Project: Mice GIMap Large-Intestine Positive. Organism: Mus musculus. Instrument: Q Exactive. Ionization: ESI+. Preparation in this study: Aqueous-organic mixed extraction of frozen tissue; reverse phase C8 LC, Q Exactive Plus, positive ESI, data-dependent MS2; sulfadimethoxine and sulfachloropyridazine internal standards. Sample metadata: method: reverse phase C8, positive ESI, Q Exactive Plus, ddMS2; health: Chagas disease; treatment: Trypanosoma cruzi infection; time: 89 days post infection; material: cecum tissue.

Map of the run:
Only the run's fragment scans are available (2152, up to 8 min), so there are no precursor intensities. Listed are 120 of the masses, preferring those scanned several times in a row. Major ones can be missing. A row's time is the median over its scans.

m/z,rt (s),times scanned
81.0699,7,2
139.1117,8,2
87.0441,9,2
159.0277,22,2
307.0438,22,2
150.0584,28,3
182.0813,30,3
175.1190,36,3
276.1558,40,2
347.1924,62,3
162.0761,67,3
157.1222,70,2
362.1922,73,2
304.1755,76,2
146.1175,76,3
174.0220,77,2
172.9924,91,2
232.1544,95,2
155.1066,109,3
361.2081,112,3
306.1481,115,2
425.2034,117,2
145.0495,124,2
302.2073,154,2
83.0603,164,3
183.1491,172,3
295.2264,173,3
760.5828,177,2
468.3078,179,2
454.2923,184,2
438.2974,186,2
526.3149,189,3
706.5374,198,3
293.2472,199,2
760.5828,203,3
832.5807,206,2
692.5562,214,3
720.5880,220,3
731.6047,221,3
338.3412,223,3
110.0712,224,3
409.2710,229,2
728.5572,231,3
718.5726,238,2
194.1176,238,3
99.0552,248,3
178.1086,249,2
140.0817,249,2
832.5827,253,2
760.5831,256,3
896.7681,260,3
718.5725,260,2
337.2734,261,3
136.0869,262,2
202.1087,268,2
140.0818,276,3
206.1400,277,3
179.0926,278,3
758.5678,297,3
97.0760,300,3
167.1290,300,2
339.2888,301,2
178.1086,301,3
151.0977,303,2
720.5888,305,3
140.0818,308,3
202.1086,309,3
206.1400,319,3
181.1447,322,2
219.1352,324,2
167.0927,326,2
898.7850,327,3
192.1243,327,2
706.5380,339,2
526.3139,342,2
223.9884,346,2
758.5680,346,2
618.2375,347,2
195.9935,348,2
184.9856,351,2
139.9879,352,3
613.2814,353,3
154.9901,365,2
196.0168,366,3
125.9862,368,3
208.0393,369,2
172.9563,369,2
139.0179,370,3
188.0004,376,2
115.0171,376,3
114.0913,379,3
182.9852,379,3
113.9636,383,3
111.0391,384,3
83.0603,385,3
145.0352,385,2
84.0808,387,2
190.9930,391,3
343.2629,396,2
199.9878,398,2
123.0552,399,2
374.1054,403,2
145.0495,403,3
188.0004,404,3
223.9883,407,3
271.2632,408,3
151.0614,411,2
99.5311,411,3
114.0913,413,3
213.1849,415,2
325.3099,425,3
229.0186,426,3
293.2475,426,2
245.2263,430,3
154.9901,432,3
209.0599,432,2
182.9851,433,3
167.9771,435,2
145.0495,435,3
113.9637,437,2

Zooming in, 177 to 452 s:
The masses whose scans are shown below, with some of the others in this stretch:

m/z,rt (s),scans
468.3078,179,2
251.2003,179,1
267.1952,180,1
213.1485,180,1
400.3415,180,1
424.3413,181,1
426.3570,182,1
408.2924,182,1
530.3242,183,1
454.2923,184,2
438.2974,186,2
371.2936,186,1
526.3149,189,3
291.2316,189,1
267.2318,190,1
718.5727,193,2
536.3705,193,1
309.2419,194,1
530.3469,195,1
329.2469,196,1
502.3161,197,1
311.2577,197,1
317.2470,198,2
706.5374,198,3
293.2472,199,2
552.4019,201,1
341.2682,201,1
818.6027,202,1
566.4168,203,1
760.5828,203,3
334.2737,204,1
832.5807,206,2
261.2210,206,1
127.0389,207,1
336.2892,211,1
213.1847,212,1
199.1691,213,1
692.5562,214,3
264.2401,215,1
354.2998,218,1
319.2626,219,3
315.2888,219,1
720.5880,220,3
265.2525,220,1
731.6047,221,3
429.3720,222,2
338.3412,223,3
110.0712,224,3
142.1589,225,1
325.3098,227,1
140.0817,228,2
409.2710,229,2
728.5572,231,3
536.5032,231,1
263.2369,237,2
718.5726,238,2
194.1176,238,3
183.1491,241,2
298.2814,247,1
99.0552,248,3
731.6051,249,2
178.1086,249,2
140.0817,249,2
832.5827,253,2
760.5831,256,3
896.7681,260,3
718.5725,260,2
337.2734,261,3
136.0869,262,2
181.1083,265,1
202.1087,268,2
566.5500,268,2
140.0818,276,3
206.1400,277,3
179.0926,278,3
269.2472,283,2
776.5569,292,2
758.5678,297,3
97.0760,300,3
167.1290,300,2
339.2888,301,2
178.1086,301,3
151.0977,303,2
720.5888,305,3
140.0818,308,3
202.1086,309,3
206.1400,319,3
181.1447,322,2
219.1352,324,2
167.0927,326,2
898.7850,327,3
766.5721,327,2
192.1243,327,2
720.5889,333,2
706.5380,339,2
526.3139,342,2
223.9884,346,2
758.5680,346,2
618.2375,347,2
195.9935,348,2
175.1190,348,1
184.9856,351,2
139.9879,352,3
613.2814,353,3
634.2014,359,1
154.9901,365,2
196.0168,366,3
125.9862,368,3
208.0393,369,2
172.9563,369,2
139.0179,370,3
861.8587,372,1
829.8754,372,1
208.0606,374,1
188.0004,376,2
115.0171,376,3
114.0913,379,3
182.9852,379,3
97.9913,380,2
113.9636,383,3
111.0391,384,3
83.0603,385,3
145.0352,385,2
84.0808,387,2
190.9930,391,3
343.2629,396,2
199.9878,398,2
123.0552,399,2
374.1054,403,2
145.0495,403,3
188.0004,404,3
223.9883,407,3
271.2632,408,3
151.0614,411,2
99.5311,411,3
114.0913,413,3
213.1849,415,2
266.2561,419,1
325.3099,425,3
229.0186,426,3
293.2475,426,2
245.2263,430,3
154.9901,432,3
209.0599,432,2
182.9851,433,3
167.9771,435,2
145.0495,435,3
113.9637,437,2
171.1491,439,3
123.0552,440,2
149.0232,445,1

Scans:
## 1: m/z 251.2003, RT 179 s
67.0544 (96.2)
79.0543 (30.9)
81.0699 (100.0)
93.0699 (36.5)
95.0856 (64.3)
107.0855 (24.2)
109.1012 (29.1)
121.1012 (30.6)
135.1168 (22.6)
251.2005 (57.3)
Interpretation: Ion formula C16H27O2+; adduct and structure open. Estimated probability 1.00. Class: Fatty Acyls.
Peak formulas, by exact mass:
m/z 251.2005 precursor
m/z 135.1168 C10H15+
m/z 121.1012 C9H13+
m/z 109.1012 C8H13+
m/z 107.0855 C8H11+
m/z 95.0856 C7H11+
m/z 93.0699 C7H9+
m/z 81.0699 C6H9+
m/z 79.0543 C6H7+
m/z 67.0544 C5H7+

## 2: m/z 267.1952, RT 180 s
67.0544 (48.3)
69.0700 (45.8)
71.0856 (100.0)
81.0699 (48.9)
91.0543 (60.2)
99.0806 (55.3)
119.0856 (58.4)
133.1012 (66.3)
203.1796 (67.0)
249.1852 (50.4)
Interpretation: Level 3: related to FA 18:3;O, with -C2H4 (-28.0313 Da). 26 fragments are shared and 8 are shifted. Likely C16H26O3, observed as [M+H]+. Most simply C2H4 fewer (chain two carbons shorter), position undetermined. Treat the relationship as a lead only.
Peak formulas, by exact mass:
m/z 249.1852 C16H25O2+ loss of H2O
m/z 133.1012 C10H13+
m/z 119.0856 C9H11+
m/z 99.0806 C6H11O+
m/z 91.0543 C7H7+
m/z 81.0699 C6H9+
m/z 71.0856 C5H11+
m/z 69.0700 C5H9+
m/z 67.0544 C5H7+

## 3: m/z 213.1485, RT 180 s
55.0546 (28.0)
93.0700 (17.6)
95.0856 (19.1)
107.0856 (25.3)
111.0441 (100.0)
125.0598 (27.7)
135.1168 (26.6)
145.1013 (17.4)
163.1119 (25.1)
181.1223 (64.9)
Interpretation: Ion formula C12H21O3+; adduct and structure open. Estimated probability 1.00.
Peak formulas, by exact mass:
m/z 181.1223 C11H17O2+ loss of CH4O
m/z 163.1119 C11H15O+
m/z 145.1013 C11H13+
m/z 135.1168 C10H15+ loss of C2H6O3
m/z 125.0598 C7H9O2+ loss of C5H12O
m/z 111.0441 C6H7O2+
m/z 107.0856 C8H11+
m/z 95.0856 C7H11+
m/z 93.0700 C7H9+
m/z 55.0546 C4H7+

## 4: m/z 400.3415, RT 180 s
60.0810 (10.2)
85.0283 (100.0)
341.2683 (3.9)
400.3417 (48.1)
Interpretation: Ion formula C23H46NO4+; adduct and structure open. Estimated probability 1.00.
Peak formulas, by exact mass:
m/z 400.3417 precursor
m/z 85.0283 C4H5O2+
m/z 60.0810 C3H10N+

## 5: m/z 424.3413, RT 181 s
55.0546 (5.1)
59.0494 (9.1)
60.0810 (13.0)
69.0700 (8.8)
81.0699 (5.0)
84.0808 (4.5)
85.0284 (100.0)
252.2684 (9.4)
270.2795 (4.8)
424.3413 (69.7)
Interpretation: Ion formula C25H46NO4+; adduct and structure open. Estimated probability 0.99.
Peak formulas, by exact mass:
m/z 424.3413 precursor
m/z 270.2795 C17H36NO+
m/z 252.2684 C17H34N+
m/z 85.0284 C4H5O2+
m/z 84.0808 C5H10N+
m/z 81.0699 C6H9+
m/z 69.0700 C5H9+
m/z 60.0810 C3H10N+
m/z 59.0494 C3H7O+
m/z 55.0546 C4H7+

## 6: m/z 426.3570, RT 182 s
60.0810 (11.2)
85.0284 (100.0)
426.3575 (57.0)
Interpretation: Ion formula C25H48NO4+; adduct and structure open. Estimated probability 1.00.
Peak formulas, by exact mass:
m/z 426.3575 precursor
m/z 85.0284 C4H5O2+
m/z 60.0810 C3H10N+

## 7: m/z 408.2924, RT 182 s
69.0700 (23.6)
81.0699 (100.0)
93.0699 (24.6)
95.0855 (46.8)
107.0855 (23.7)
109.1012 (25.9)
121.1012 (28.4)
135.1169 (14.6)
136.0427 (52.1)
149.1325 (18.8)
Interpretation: Ion C24H42NO2S+, likely [M+H]+ of C24H41NO2S; structure open. Estimated probability 0.97. Class: Prenol lipids.
Peak formulas, by exact mass:
m/z 149.1325 C11H17+
m/z 136.0427 C4H10NO2S+
m/z 135.1169 C10H15+
m/z 121.1012 C9H13+
m/z 109.1012 C8H13+
m/z 107.0855 C8H11+
m/z 95.0855 C7H11+
m/z 93.0699 C7H9+
m/z 81.0699 C6H9+
m/z 69.0700 C5H9+
Possible structures for C24H41NO2S [M+H]+ (probability):
COC(=O)C(N)CSCC=C(C)CCC=C(C)CCC=C(C)CCC=C(C)C: 37%
COC(=O)C(CS)NCC=C(C)CCC=C(C)CCC=C(C)CCC=C(C)C: 4%
COC(=O)C(N)CSC(C=C(C)CCC=C(C)C)CC=C(C)CCC=C(C)C: 3%
something else: 56%

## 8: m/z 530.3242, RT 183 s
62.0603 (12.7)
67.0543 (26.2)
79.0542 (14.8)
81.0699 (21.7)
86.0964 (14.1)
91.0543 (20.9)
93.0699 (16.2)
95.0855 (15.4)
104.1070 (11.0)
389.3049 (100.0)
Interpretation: lysophosphatidylethanolamine; LPE 22:4; C27H48NO7P; [M+H]+.
Peak formulas, by exact mass:
m/z 389.3049 C25H41O3+
m/z 95.0855 C7H11+
m/z 93.0699 C7H9+
m/z 91.0543 C7H7+
m/z 81.0699 C6H9+
m/z 79.0542 C6H7+
m/z 67.0543 C5H7+
m/z 62.0603 C2H8NO+

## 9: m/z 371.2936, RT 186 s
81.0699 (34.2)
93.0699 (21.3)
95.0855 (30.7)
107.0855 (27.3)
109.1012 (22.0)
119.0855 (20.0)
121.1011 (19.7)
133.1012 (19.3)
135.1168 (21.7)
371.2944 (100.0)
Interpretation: Ion formula C25H39O2+; adduct and structure open. Estimated probability 1.00.
Peak formulas, by exact mass:
m/z 371.2944 precursor
m/z 135.1168 C10H15+
m/z 133.1012 C10H13+
m/z 121.1011 C9H13+
m/z 119.0855 C9H11+
m/z 109.1012 C8H13+
m/z 107.0855 C8H11+
m/z 95.0855 C7H11+
m/z 93.0699 C7H9+
m/z 81.0699 C6H9+

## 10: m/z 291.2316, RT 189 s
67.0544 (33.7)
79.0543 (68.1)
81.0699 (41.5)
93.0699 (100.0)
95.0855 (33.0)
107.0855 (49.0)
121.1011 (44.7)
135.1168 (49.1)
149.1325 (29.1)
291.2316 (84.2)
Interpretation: Ion formula C19H31O2+; adduct and structure open. Estimated probability 1.00. Class: Fatty Acyls.
Peak formulas, by exact mass:
m/z 291.2316 precursor
m/z 149.1325 C11H17+
m/z 135.1168 C10H15+
m/z 121.1011 C9H13+
m/z 107.0855 C8H11+
m/z 95.0855 C7H11+
m/z 93.0699 C7H9+
m/z 81.0699 C6H9+
m/z 79.0543 C6H7+
m/z 67.0544 C5H7+

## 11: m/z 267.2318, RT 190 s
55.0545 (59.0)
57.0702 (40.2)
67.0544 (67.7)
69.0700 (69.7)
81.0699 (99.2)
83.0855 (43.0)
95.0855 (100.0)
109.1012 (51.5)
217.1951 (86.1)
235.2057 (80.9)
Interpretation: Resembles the [M+H-H2O]+ spectrum of FA 18:1;O methyl ester (m/z 295.2632); the precursor differs by -C2H4. 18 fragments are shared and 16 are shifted. That gives C17H31O2+. The scaffold is a hypothesis.
Peak formulas, by exact mass:
m/z 235.2057 C16H27O+ loss of CH4O
m/z 217.1951 C16H25+
m/z 109.1012 C8H13+
m/z 95.0855 C7H11+
m/z 83.0855 C6H11+
m/z 81.0699 C6H9+
m/z 69.0700 C5H9+
m/z 67.0544 C5H7+
m/z 57.0702 C4H9+
m/z 55.0545 C4H7+

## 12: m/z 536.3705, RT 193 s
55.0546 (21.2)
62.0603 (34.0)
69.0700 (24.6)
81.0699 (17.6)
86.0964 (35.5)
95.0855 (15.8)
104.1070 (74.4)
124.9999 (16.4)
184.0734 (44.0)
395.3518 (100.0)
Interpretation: Ion formula C27H55NO7P+; adduct and structure open. Estimated probability 1.00.
Peak formulas, by exact mass:
m/z 395.3518 C25H47O3+
m/z 184.0734 C5H15NO4P+
m/z 124.9999 C2H6O4P+
m/z 104.1070 C5H14NO+
m/z 95.0855 C7H11+
m/z 86.0964 C5H12N+
m/z 81.0699 C6H9+
m/z 69.0700 C5H9+
m/z 62.0603 C2H8NO+
m/z 55.0546 C4H7+

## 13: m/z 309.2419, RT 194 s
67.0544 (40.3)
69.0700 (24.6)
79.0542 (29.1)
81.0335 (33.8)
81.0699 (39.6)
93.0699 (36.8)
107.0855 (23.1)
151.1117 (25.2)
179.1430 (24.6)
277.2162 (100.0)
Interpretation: A weak lead: FA 18:3;O methyl ester, C19H32O3, [M+H]+. Estimated probability 0.63.
Peak formulas, by exact mass:
m/z 277.2162 C18H29O2+ loss of CH4O
m/z 179.1430 C12H19O+
m/z 151.1117 C10H15O+
m/z 107.0855 C8H11+
m/z 93.0699 C7H9+
m/z 81.0699 C6H9+
m/z 81.0335 C5H5O+
m/z 79.0542 C6H7+
m/z 69.0700 C5H9+
m/z 67.0544 C5H7+

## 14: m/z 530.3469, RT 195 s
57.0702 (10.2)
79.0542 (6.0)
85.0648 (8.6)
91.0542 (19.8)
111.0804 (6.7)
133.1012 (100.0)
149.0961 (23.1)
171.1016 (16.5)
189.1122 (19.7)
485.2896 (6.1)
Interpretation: Ion C31H48NO6+, likely [M+NH4]+ of C31H44O6; structure open. Estimated probability 0.90.
Peak formulas, by exact mass:
m/z 485.2896 C29H41O6+ loss of C2H7N
m/z 189.1122 C9H17O4+
m/z 171.1016 C9H15O3+
m/z 149.0961 C10H13O+
m/z 133.1012 C10H13+
m/z 111.0804 C7H11O+
m/z 91.0542 C7H7+
m/z 85.0648 C5H9O+
m/z 79.0542 C6H7+
m/z 57.0702 C4H9+

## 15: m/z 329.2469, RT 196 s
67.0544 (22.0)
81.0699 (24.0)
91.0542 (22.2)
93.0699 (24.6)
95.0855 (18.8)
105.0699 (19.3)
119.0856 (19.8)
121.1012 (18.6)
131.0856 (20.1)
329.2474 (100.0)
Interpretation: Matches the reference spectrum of FA 22:6: C22H32O2, ion [M+H]+.
Peak formulas, by exact mass:
m/z 329.2474 precursor
m/z 131.0856 C10H11+
m/z 121.1012 C9H13+
m/z 119.0856 C9H11+
m/z 105.0699 C8H9+
m/z 95.0855 C7H11+
m/z 93.0699 C7H9+
m/z 91.0542 C7H7+
m/z 81.0699 C6H9+
m/z 67.0544 C5H7+

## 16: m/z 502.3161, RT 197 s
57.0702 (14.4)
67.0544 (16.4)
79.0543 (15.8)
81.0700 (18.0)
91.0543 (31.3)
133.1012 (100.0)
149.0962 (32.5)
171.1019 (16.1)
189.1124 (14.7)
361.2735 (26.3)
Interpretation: Ion formula C29H44NO6+; adduct and structure open. Estimated probability 0.95.
Peak formulas, by exact mass:
m/z 361.2735 C23H37O3+
m/z 189.1124 C9H17O4+
m/z 171.1019 C9H15O3+
m/z 149.0962 C10H13O+
m/z 133.1012 C10H13+
m/z 91.0543 C7H7+
m/z 81.0700 C6H9+
m/z 79.0543 C6H7+
m/z 67.0544 C5H7+
m/z 57.0702 C4H9+

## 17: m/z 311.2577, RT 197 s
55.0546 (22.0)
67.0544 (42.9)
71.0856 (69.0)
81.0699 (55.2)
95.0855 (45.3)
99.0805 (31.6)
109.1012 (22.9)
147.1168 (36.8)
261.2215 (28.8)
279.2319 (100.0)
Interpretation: Ion formula C19H35O3+; adduct and structure open. Estimated probability 1.00. Class: Fatty Acyls.
Peak formulas, by exact mass:
m/z 279.2319 C18H31O2+ loss of CH4O
m/z 261.2215 C18H29O+
m/z 147.1168 C11H15+
m/z 109.1012 C8H13+
m/z 99.0805 C6H11O+
m/z 95.0855 C7H11+
m/z 81.0699 C6H9+
m/z 71.0856 C5H11+
m/z 67.0544 C5H7+
m/z 55.0546 C4H7+

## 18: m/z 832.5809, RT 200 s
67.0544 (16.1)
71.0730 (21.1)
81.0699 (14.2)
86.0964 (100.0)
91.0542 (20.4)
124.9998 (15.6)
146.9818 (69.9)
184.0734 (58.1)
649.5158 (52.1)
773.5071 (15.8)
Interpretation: Ion formula probably C46H84NNaO8P+. Estimated probability 0.57.
Peak formulas, by exact mass:
m/z 773.5071 C43H75NaO8P+ loss of C3H9N
m/z 146.9818 C2H5NaO4P+
m/z 91.0542 C7H7+
m/z 86.0964 C5H12N+
m/z 81.0699 C6H9+
m/z 67.0544 C5H7+

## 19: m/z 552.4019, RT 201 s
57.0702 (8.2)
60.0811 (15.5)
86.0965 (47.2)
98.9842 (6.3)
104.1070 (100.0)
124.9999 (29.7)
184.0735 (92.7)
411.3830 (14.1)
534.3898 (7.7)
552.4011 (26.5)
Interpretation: Ion formula C28H59NO7P+; adduct and structure open. Estimated probability 1.00.
Peak formulas, by exact mass:
m/z 552.4011 precursor
m/z 534.3898 C28H57NO6P+ loss of H2O
m/z 411.3830 C26H51O3+
m/z 184.0735 C5H15NO4P+
m/z 124.9999 C2H6O4P+
m/z 104.1070 C5H14NO+
m/z 98.9842 H4O4P+
m/z 86.0965 C5H12N+
m/z 60.0811 C3H10N+
m/z 57.0702 C4H9+

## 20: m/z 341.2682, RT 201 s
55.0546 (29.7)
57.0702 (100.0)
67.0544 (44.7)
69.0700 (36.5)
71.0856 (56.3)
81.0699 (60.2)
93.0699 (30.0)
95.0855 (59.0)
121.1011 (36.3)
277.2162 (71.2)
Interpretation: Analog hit: MG 18:1 | [M+H-H2O]+ | delta +1.9793 | +O -CH2. (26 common, 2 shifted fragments) Ion formula C20H37O4+. The formula is firmer than the structure.
Peak formulas, by exact mass:
m/z 121.1011 C9H13+
m/z 95.0855 C7H11+
m/z 93.0699 C7H9+
m/z 81.0699 C6H9+
m/z 71.0856 C5H11+
m/z 69.0700 C5H9+
m/z 67.0544 C5H7+
m/z 57.0702 C4H9+
m/z 55.0546 C4H7+

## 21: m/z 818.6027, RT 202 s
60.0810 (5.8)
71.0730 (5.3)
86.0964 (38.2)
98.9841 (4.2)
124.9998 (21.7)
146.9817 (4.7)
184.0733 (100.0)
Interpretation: Ion C48H85NO7P+, likely [M+H]+ of C48H84NO7P; structure open. Estimated probability 0.91. Class: Glycerophospholipids.
Peak formulas, by exact mass:
m/z 184.0733 C5H15NO4P+
m/z 124.9998 C2H6O4P+
m/z 98.9841 H4O4P+
m/z 86.0964 C5H12N+
m/z 60.0810 C3H10N+

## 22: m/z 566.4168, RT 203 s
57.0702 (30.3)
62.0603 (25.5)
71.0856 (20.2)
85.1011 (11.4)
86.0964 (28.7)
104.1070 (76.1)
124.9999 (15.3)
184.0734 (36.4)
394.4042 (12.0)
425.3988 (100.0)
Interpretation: Ion formula C29H61NO7P+; adduct and structure open. Estimated probability 0.99. Class: Glycerophospholipids.
Peak formulas, by exact mass:
m/z 425.3988 C27H53O3+
m/z 394.4042 C26H52NO+
m/z 184.0734 C5H15NO4P+
m/z 124.9999 C2H6O4P+
m/z 104.1070 C5H14NO+
m/z 86.0964 C5H12N+
m/z 85.1011 C6H13+
m/z 71.0856 C5H11+
m/z 62.0603 C2H8NO+
m/z 57.0702 C4H9+

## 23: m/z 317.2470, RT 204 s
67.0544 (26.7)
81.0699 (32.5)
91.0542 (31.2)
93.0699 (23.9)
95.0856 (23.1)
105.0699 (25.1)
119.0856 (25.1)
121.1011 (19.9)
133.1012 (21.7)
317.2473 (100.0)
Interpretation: Ion formula C21H33O2+; adduct and structure open. Estimated probability 1.00.
Peak formulas, by exact mass:
m/z 317.2473 precursor
m/z 133.1012 C10H13+
m/z 121.1011 C9H13+
m/z 119.0856 C9H11+
m/z 105.0699 C8H9+
m/z 95.0856 C7H11+
m/z 93.0699 C7H9+
m/z 91.0542 C7H7+
m/z 81.0699 C6H9+
m/z 67.0544 C5H7+

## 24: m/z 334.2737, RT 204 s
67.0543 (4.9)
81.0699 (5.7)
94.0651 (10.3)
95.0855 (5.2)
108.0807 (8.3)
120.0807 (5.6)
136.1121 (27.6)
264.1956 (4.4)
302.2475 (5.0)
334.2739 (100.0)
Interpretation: Ion formula C21H36NO2+; adduct and structure open. Estimated probability 0.98.
Peak formulas, by exact mass:
m/z 334.2739 precursor
m/z 302.2475 C20H32NO+ loss of CH4O
m/z 264.1956 C16H26NO2+ loss of C5H10
m/z 136.1121 C9H14N+
m/z 120.0807 C8H10N+
m/z 108.0807 C7H10N+
m/z 95.0855 C7H11+
m/z 94.0651 C6H8N+
m/z 81.0699 C6H9+
m/z 67.0543 C5H7+

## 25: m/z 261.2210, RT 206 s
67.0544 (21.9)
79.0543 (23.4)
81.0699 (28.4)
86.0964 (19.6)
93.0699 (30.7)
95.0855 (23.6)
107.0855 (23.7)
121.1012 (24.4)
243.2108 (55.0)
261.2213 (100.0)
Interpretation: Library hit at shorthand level: FA 18:3 | C18H30O2 | [M+H-H2O]+.
Peak formulas, by exact mass:
m/z 261.2213 precursor
m/z 243.2108 C18H27+ loss of H2O
m/z 121.1012 C9H13+
m/z 107.0855 C8H11+
m/z 95.0855 C7H11+
m/z 93.0699 C7H9+
m/z 81.0699 C6H9+
m/z 79.0543 C6H7+
m/z 67.0544 C5H7+

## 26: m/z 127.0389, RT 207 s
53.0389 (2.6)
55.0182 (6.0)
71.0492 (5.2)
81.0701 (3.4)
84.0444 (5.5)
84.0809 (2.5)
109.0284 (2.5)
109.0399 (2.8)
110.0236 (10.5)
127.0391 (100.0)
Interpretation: Mass differences fit H2O to 109.0284, C2H2O3 to 53.0389. Small ions: 109.0284 C6H5O2+, 71.0492 C4H7O+, 55.0182 C3H3O+, 53.0389 C4H5+.

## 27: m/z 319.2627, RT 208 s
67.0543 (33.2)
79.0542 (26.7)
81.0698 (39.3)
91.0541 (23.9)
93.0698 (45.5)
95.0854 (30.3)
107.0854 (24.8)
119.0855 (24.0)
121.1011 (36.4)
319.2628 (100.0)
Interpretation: Ion formula C21H35O2+; adduct and structure open. Estimated probability 1.00.
Peak formulas, by exact mass:
m/z 319.2628 precursor
m/z 121.1011 C9H13+
m/z 119.0855 C9H11+
m/z 107.0854 C8H11+
m/z 95.0854 C7H11+
m/z 93.0698 C7H9+
m/z 91.0541 C7H7+
m/z 81.0698 C6H9+
m/z 79.0542 C6H7+
m/z 67.0543 C5H7+

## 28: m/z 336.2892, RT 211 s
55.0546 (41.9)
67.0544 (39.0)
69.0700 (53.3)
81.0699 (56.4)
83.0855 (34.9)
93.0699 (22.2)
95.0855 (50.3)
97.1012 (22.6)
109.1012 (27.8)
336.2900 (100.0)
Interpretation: Ion formula C21H38NO2+; adduct and structure open. Estimated probability 0.96.
Peak formulas, by exact mass:
m/z 336.2900 precursor
m/z 109.1012 C8H13+
m/z 97.1012 C7H13+
m/z 95.0855 C7H11+
m/z 93.0699 C7H9+
m/z 83.0855 C6H11+
m/z 81.0699 C6H9+
m/z 69.0700 C5H9+
m/z 67.0544 C5H7+
m/z 55.0546 C4H7+

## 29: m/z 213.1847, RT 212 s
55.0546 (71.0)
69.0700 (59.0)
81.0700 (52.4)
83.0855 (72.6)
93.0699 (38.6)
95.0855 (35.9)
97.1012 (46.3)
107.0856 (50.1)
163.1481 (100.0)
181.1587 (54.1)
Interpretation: Ion formula C13H25O2+; adduct and structure open. Estimated probability 1.00.
Peak formulas, by exact mass:
m/z 181.1587 C12H21O+ loss of CH4O
m/z 163.1481 C12H19+
m/z 107.0856 C8H11+
m/z 97.1012 C7H13+
m/z 95.0855 C7H11+
m/z 93.0699 C7H9+
m/z 83.0855 C6H11+
m/z 81.0700 C6H9+
m/z 69.0700 C5H9+
m/z 55.0546 C4H7+
Possible structures for C13H26O3 [M+H-H2O]+ (probability):
methyl 5-hydroxydodecanoate, CCCCCCCC(O)CCCC(=O)OC: 7%
methyl 10-hydroxydodecanoate, CCC(O)CCCCCCCCC(=O)OC: 5%
methyl 4-hydroxydodecanoate, CCCCCCCCC(O)CCC(=O)OC: 3%
something else: 85%

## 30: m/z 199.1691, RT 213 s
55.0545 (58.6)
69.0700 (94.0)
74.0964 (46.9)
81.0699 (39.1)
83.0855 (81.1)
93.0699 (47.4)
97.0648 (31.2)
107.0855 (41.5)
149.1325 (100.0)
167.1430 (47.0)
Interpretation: Mass differences fit CH4O to 167.1430. Small ions: 167.1430 C11H19O+, 97.0648 C6H9O+, 83.0855 C6H11+, 81.0699 C6H9+, 69.0700 C5H9+, 55.0545 C4H7+.

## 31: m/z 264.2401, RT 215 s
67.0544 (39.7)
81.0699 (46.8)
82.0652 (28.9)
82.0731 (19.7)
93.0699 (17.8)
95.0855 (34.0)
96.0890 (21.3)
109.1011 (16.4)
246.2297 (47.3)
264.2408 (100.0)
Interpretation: Ion C18H31O+, likely [M+H-H2O]+ of C18H32O2; structure open. The selected precursor is its M+1 isotope peak. Estimated probability 0.72.

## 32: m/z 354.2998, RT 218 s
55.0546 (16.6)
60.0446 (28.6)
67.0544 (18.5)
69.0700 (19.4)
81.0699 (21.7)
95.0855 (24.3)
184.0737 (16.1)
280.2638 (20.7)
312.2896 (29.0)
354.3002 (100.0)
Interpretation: The ion is best explained as C21H40NO3+.
Peak formulas, by exact mass:
m/z 354.3002 precursor
m/z 312.2896 C19H38NO2+ loss of C2H2O
m/z 280.2638 C18H34NO+ loss of C3H6O2
m/z 95.0855 C7H11+
m/z 81.0699 C6H9+
m/z 69.0700 C5H9+
m/z 67.0544 C5H7+
m/z 60.0446 C2H6NO+
m/z 55.0546 C4H7+

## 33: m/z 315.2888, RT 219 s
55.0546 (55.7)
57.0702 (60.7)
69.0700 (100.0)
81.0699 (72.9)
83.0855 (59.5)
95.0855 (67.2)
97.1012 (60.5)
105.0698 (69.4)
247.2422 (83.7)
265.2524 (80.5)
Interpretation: Ion C19H39O3+, likely [M+H]+ of C19H38O3; structure open. Estimated probability 0.98.
Peak formulas, by exact mass:
m/z 265.2524 C18H33O+
m/z 247.2422 C18H31+
m/z 105.0698 C8H9+
m/z 97.1012 C7H13+
m/z 95.0855 C7H11+
m/z 83.0855 C6H11+
m/z 81.0699 C6H9+
m/z 69.0700 C5H9+
m/z 57.0702 C4H9+
m/z 55.0546 C4H7+
Possible structures for C19H38O3 [M+H]+ (probability):
methyl (9R)-9-hydroxyoctadecanoate, CCCCCCCCCC(O)CCCCCCCC(=O)OC: 5%
methyl 11-hydroxyoctadecanoate, CCCCCCCC(O)CCCCCCCCCC(=O)OC: 4%
methyl 10-hydroxyoctadecanoate, CCCCCCCCC(O)CCCCCCCCC(=O)OC: 4%
methyl 8-hydroxyoctadecanoate, CCCCCCCCCCC(O)CCCCCCC(=O)OC: 4%
something else: 83%

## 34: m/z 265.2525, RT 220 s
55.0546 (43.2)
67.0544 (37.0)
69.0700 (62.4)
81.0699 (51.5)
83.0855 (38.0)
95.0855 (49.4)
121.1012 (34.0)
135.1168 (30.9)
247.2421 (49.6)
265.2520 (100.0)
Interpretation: Ion formula C18H33O+; adduct and structure open. Estimated probability 1.00.
Peak formulas, by exact mass:
m/z 265.2520 precursor
m/z 247.2421 C18H31+ loss of H2O
m/z 135.1168 C10H15+
m/z 121.1012 C9H13+
m/z 95.0855 C7H11+
m/z 83.0855 C6H11+
m/z 81.0699 C6H9+
m/z 69.0700 C5H9+
m/z 67.0544 C5H7+
m/z 55.0546 C4H7+

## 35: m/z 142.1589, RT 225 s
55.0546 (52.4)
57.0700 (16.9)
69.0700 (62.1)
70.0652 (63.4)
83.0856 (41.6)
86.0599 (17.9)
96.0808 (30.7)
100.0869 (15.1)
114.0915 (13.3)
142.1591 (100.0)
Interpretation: Ion formula C9H20N+; adduct and structure open. Estimated probability 0.99.
Peak formulas, by exact mass:
m/z 142.1591 precursor
m/z 83.0856 C6H11+ loss of C3H9N
m/z 70.0652 C4H8N+ loss of C5H12
m/z 69.0700 C5H9+ loss of C4H11N
m/z 57.0700 C4H9+ loss of C5H11N
m/z 55.0546 C4H7+ loss of C5H13N

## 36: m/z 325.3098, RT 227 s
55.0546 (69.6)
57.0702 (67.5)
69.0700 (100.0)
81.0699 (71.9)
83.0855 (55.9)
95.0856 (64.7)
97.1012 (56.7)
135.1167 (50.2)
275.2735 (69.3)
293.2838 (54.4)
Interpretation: Ion formula C21H41O2+; adduct and structure open. Estimated probability 0.95.
Peak formulas, by exact mass:
m/z 293.2838 C20H37O+ loss of CH4O
m/z 275.2735 C20H35+
m/z 135.1167 C10H15+
m/z 97.1012 C7H13+
m/z 95.0856 C7H11+
m/z 83.0855 C6H11+
m/z 81.0699 C6H9+
m/z 69.0700 C5H9+
m/z 57.0702 C4H9+
m/z 55.0546 C4H7+

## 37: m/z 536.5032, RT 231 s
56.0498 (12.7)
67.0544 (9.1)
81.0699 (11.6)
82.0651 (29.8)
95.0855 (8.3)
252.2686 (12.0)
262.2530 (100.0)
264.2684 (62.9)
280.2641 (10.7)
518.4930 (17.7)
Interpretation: Lipid: Cer 34:2;O2 (C34H65NO3, [M+H]+).
Peak formulas, by exact mass:
m/z 518.4930 C34H64NO2+ loss of H2O
m/z 280.2641 C18H34NO+
m/z 264.2684 C18H34N+
m/z 262.2530 C18H32N+
m/z 252.2686 C17H34N+
m/z 95.0855 C7H11+
m/z 82.0651 C5H8N+
m/z 81.0699 C6H9+
m/z 67.0544 C5H7+
m/z 56.0498 C3H6N+

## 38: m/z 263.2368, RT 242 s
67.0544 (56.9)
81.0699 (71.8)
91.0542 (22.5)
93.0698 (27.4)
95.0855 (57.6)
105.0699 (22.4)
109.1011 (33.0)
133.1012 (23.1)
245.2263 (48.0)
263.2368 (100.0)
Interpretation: Ion formula C18H31O+; adduct and structure open. Estimated probability 1.00.
Peak formulas, by exact mass:
m/z 263.2368 precursor
m/z 245.2263 C18H29+ loss of H2O
m/z 133.1012 C10H13+
m/z 109.1011 C8H13+
m/z 105.0699 C8H9+
m/z 95.0855 C7H11+
m/z 93.0698 C7H9+
m/z 91.0542 C7H7+
m/z 81.0699 C6H9+
m/z 67.0544 C5H7+

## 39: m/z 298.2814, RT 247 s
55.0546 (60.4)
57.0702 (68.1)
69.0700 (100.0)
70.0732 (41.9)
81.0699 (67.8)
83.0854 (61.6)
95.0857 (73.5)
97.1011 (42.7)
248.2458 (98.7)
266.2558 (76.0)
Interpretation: Ion formula probably C19H37O2+. The selected precursor is its M+1 isotope peak. Estimated probability 0.78.

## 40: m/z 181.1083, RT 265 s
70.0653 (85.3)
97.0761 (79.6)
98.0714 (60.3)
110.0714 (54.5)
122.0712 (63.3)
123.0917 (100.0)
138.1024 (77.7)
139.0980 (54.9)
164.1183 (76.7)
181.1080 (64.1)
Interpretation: Ion C8H13N4O+, likely [M+H]+ of C8H12N4O; structure open. Estimated probability 0.81.
Peak formulas, by exact mass:
m/z 181.1080 precursor
m/z 139.0980 C6H11N4+ loss of C2H2O
m/z 138.1024 C7H12N3+ loss of HNCO
m/z 123.0917 C7H11N2+ loss of CH2N2O
m/z 122.0712 C6H8N3+ loss of C2H5NO
m/z 110.0714 C5H8N3+ loss of C3H5NO
m/z 98.0714 C4H8N3+ loss of C4H5NO
m/z 97.0761 C5H9N2+ loss of C3H4N2O
m/z 70.0653 C4H8N+

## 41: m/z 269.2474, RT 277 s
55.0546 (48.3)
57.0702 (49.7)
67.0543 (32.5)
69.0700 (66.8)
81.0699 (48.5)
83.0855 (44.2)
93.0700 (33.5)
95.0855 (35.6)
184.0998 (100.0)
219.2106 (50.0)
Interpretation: Ion formula C17H33O2+; adduct and structure open. Estimated probability 1.00.
Peak formulas, by exact mass:
m/z 219.2106 C16H27+
m/z 95.0855 C7H11+
m/z 93.0700 C7H9+
m/z 83.0855 C6H11+
m/z 81.0699 C6H9+
m/z 69.0700 C5H9+
m/z 67.0543 C5H7+
m/z 57.0702 C4H9+
m/z 55.0546 C4H7+

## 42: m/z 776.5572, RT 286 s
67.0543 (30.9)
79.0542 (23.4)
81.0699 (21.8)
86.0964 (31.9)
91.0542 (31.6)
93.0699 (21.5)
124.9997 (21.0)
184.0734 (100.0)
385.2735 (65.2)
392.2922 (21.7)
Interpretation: Ion formula probably C45H79NO7P+. Estimated probability 0.85. Class: Glycerophospholipids.
Peak formulas, by exact mass:
m/z 392.2922 C20H43NO4P+
m/z 385.2735 C25H37O3+
m/z 184.0734 C5H15NO4P+
m/z 124.9997 C2H6O4P+
m/z 93.0699 C7H9+
m/z 91.0542 C7H7+
m/z 86.0964 C5H12N+
m/z 81.0699 C6H9+
m/z 79.0542 C6H7+
m/z 67.0543 C5H7+

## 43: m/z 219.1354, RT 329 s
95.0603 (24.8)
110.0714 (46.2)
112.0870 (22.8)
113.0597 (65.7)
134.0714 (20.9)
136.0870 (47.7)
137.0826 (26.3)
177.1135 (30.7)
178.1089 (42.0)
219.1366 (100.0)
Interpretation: Ion formula probably C10H15N6+. Estimated probability 0.57.
Peak formulas, by exact mass:
m/z 219.1366 precursor
m/z 178.1089 C8H12N5+ loss of C2H3N
m/z 137.0826 C6H9N4+ loss of C4H6N2
m/z 136.0870 C7H10N3+ loss of C3H5N3
m/z 134.0714 C7H8N3+ loss of C3H7N3
m/z 112.0870 C5H10N3+
m/z 110.0714 C5H8N3+
m/z 95.0603 C5H7N2+

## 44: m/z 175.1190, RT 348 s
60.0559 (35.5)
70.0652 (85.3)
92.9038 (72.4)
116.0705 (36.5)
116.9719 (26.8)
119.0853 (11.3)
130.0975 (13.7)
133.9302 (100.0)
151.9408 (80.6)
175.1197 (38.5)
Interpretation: Ion formula C6H15N4O2+; adduct and structure open. A better scan would help confirm this. Much of the strong signal is not assigned to this ion.

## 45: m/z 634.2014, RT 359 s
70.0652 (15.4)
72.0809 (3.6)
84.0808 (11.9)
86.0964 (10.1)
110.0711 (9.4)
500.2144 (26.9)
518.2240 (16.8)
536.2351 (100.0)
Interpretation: Small ions: 110.0711 C5H8N3+, 86.0964 C5H12N+, 84.0808 C5H10N+, 70.0652 C4H8N+.

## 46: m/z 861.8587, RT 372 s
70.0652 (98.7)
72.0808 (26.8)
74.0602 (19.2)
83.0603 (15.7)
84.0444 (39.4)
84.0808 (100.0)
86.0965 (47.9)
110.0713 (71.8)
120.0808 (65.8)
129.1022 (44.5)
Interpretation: Small ions: 129.1022 C6H13N2O+, 120.0808 C8H10N+, 110.0713 C5H8N3+, 86.0965 C5H12N+, 84.0808 C5H10N+, 84.0444 C4H6NO+, 83.0603 C4H7N2+, 74.0602 C3H8NO+, 72.0808 C4H10N+, 70.0652 C4H8N+.

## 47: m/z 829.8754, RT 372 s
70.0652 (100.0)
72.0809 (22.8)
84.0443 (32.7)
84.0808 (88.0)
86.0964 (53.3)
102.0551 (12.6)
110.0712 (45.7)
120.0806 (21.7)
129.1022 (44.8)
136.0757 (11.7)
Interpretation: Small ions: 136.0757 C8H10NO+, 129.1022 C6H13N2O+, 120.0806 C8H10N+, 110.0712 C5H8N3+, 102.0551 C4H8NO2+, 86.0964 C5H12N+, 84.0808 C5H10N+, 84.0443 C4H6NO+, 72.0809 C4H10N+, 70.0652 C4H8N+.

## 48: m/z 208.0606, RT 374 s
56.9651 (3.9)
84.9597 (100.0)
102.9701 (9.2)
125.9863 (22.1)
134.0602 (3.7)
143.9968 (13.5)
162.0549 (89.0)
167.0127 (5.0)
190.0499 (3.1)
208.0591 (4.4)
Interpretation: Ion C10H10NO4+, likely [M+H]+ of C10H9NO4; structure open. Much of the strong signal is not assigned to this ion.

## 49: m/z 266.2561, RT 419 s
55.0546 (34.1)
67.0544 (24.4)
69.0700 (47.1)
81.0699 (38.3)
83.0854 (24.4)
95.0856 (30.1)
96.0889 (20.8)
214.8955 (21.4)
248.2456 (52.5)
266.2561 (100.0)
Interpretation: Ion formula probably C18H33O+. The selected precursor is its M+1 isotope peak. Estimated probability 0.86.

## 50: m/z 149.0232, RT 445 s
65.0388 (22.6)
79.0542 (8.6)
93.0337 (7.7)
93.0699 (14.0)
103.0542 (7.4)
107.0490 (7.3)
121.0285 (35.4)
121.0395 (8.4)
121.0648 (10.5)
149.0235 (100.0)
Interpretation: Ion formula C8H5O3+; adduct and structure open.

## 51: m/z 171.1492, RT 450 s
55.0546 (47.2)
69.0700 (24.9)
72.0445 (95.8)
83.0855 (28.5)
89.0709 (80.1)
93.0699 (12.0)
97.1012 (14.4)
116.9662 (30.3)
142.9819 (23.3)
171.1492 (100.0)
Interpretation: Ion C9H19N2O+, likely [M+H]+ of C9H18N2O; structure open. Estimated probability 0.88.
Peak formulas, by exact mass:
m/z 171.1492 precursor
m/z 97.1012 C7H13+ loss of C2H6N2O
m/z 93.0699 C7H9+
m/z 89.0709 C3H9N2O+ loss of C6H10
m/z 83.0855 C6H11+ loss of C3H8N2O
m/z 72.0445 C3H6NO+ loss of C6H13N
m/z 69.0700 C5H9+
m/z 55.0546 C4H7+
Possible structures for C9H18N2O [M+H]+ (probability):
3-Cyclohexyl-1,1-dimethylurea, CN(C)C(=O)NC1CCCCC1: 43%
[(E)-hex-2-enyl] N,N-dimethylcarbamimidate, CCCC=CCOC(=N)N(C)C: 5%
something else: 52%

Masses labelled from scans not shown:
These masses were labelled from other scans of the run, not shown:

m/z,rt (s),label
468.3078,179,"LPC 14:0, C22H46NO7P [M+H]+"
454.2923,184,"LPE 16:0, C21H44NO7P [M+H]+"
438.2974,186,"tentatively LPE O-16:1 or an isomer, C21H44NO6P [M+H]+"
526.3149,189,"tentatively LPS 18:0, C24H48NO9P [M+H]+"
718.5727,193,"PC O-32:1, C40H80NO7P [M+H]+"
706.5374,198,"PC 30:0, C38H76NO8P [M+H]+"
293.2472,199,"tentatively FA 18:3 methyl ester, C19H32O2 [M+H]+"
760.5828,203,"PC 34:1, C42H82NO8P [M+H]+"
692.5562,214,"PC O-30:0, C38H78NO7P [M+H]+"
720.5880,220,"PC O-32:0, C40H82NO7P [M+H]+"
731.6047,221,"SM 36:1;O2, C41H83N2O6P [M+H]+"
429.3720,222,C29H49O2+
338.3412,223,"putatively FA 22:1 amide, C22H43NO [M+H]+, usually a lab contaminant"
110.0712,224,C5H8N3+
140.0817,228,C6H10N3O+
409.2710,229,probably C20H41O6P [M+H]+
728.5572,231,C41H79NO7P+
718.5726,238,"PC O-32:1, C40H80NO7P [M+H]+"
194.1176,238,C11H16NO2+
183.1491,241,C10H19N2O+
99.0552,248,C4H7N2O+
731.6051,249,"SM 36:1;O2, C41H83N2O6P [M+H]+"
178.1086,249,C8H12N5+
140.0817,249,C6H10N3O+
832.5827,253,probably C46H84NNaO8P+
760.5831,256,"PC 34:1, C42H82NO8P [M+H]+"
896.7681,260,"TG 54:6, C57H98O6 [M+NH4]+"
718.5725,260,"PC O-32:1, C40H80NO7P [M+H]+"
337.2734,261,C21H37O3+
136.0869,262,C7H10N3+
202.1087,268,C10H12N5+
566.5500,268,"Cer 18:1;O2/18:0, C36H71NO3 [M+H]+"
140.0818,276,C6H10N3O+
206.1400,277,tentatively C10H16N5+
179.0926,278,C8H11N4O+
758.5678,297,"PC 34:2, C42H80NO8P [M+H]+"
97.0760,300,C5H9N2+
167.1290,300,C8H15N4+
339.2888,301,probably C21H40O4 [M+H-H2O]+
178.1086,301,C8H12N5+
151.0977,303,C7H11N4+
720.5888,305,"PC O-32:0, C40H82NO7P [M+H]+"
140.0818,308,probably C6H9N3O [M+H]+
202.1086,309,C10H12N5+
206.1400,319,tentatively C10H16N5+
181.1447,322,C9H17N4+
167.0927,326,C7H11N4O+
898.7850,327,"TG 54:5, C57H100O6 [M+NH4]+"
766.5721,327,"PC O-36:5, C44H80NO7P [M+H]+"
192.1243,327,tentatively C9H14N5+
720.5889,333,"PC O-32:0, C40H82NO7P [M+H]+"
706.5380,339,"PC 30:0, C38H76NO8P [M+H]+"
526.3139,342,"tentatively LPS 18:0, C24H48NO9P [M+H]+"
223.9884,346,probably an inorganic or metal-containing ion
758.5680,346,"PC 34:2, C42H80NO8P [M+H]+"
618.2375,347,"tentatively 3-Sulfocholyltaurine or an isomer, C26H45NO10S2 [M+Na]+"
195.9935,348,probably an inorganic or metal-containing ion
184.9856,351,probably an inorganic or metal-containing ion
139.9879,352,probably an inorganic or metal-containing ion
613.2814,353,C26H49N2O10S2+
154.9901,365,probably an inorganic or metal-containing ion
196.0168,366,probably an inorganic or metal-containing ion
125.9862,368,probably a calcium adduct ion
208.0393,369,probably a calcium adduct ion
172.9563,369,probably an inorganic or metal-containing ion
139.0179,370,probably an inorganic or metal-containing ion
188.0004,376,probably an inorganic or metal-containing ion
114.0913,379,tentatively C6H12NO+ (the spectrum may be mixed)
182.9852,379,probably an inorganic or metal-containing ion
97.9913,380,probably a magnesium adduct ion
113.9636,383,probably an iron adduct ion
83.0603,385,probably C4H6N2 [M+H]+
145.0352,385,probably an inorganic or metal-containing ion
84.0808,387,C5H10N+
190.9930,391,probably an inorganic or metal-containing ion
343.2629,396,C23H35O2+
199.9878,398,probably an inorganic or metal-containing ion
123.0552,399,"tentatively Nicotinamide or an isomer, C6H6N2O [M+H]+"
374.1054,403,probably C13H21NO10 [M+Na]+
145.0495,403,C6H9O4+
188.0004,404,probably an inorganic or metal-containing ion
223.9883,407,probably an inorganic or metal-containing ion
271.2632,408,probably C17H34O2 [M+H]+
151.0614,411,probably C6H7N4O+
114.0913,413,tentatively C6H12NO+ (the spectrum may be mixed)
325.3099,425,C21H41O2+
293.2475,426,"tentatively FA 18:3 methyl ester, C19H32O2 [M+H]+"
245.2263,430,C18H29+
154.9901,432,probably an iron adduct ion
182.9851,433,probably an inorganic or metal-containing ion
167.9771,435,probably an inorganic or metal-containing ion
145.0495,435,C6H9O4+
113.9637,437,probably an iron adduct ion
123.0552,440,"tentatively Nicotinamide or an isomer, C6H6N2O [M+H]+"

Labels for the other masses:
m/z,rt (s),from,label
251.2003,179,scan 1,C16H27O2+
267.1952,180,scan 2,probably C16H26O3 [M+H]+
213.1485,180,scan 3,C12H21O3+
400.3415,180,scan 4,C23H46NO4+
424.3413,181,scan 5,C25H46NO4+
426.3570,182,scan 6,C25H48NO4+
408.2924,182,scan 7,probably C24H41NO2S [M+H]+
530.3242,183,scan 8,"LPE 22:4, C27H48NO7P [M+H]+"
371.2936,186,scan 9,C25H39O2+
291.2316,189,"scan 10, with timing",probably [M+H-H2O]+ of the molecule that gives 309.2419 (tentatively FA 18:3;O methyl ester)
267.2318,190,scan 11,C17H31O2+
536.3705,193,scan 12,C27H55NO7P+
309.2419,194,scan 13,"tentatively FA 18:3;O methyl ester, C19H32O3 [M+H]+"
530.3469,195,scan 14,probably C31H44O6 [M+NH4]+
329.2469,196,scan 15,"putatively FA 22:6, C22H32O2 [M+H]+"
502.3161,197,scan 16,C29H44NO6+
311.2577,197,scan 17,C19H35O3+
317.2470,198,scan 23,C21H33O2+
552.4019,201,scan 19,C28H59NO7P+
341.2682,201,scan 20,C20H37O4+
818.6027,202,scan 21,probably C48H84NO7P [M+H]+
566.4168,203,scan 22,C29H61NO7P+
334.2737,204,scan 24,C21H36NO2+
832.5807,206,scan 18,tentatively C46H84NNaO8P+
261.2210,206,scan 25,"putatively FA 18:3, C18H30O2 [M+H-H2O]+"
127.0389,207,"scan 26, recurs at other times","no label (perhaps background, or a peak's tail)"
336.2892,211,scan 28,C21H38NO2+
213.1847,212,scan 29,C13H25O2+
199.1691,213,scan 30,no label
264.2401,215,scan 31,perhaps an isotope peak of C18H31O+
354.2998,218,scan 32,C21H40NO3+
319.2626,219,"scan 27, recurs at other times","C21H35O2+ (perhaps background, or a peak's tail)"
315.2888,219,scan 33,probably C19H38O3 [M+H]+
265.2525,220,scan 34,C18H33O+
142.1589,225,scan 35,C9H20N+
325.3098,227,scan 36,C21H41O2+
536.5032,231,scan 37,"Cer 34:2;O2, C34H65NO3 [M+H]+"
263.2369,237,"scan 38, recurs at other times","C18H31O+ (perhaps background, or a peak's tail)"
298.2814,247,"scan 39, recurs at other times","perhaps an isotope peak of C19H37O2+ (perhaps background, or a peak's tail)"
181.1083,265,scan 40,probably C8H12N4O [M+H]+
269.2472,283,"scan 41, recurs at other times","C17H33O2+ (perhaps background, or a peak's tail)"
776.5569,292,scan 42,tentatively C45H79NO7P+
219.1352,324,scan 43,tentatively C10H15N6+
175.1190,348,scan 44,probably C6H15N4O2+ (the spectrum may be mixed)
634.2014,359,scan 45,no label
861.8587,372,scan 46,no label
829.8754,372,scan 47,no label
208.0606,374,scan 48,probably C10H9NO4 [M+H]+ (the spectrum may be mixed)
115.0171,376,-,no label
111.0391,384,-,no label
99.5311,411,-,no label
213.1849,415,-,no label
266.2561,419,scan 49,perhaps an isotope peak of C18H33O+
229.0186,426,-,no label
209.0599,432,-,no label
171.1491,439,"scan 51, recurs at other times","probably C9H18N2O [M+H]+ (perhaps background, or a peak's tail)"
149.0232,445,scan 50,probably C8H5O3+

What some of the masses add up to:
- At 194 s, 2 masses probably come from one molecule, tentatively FA 18:3;O methyl ester (C19H32O3): 309.2419 [M+H]+ and 291.2316 [M+H-H2O]+.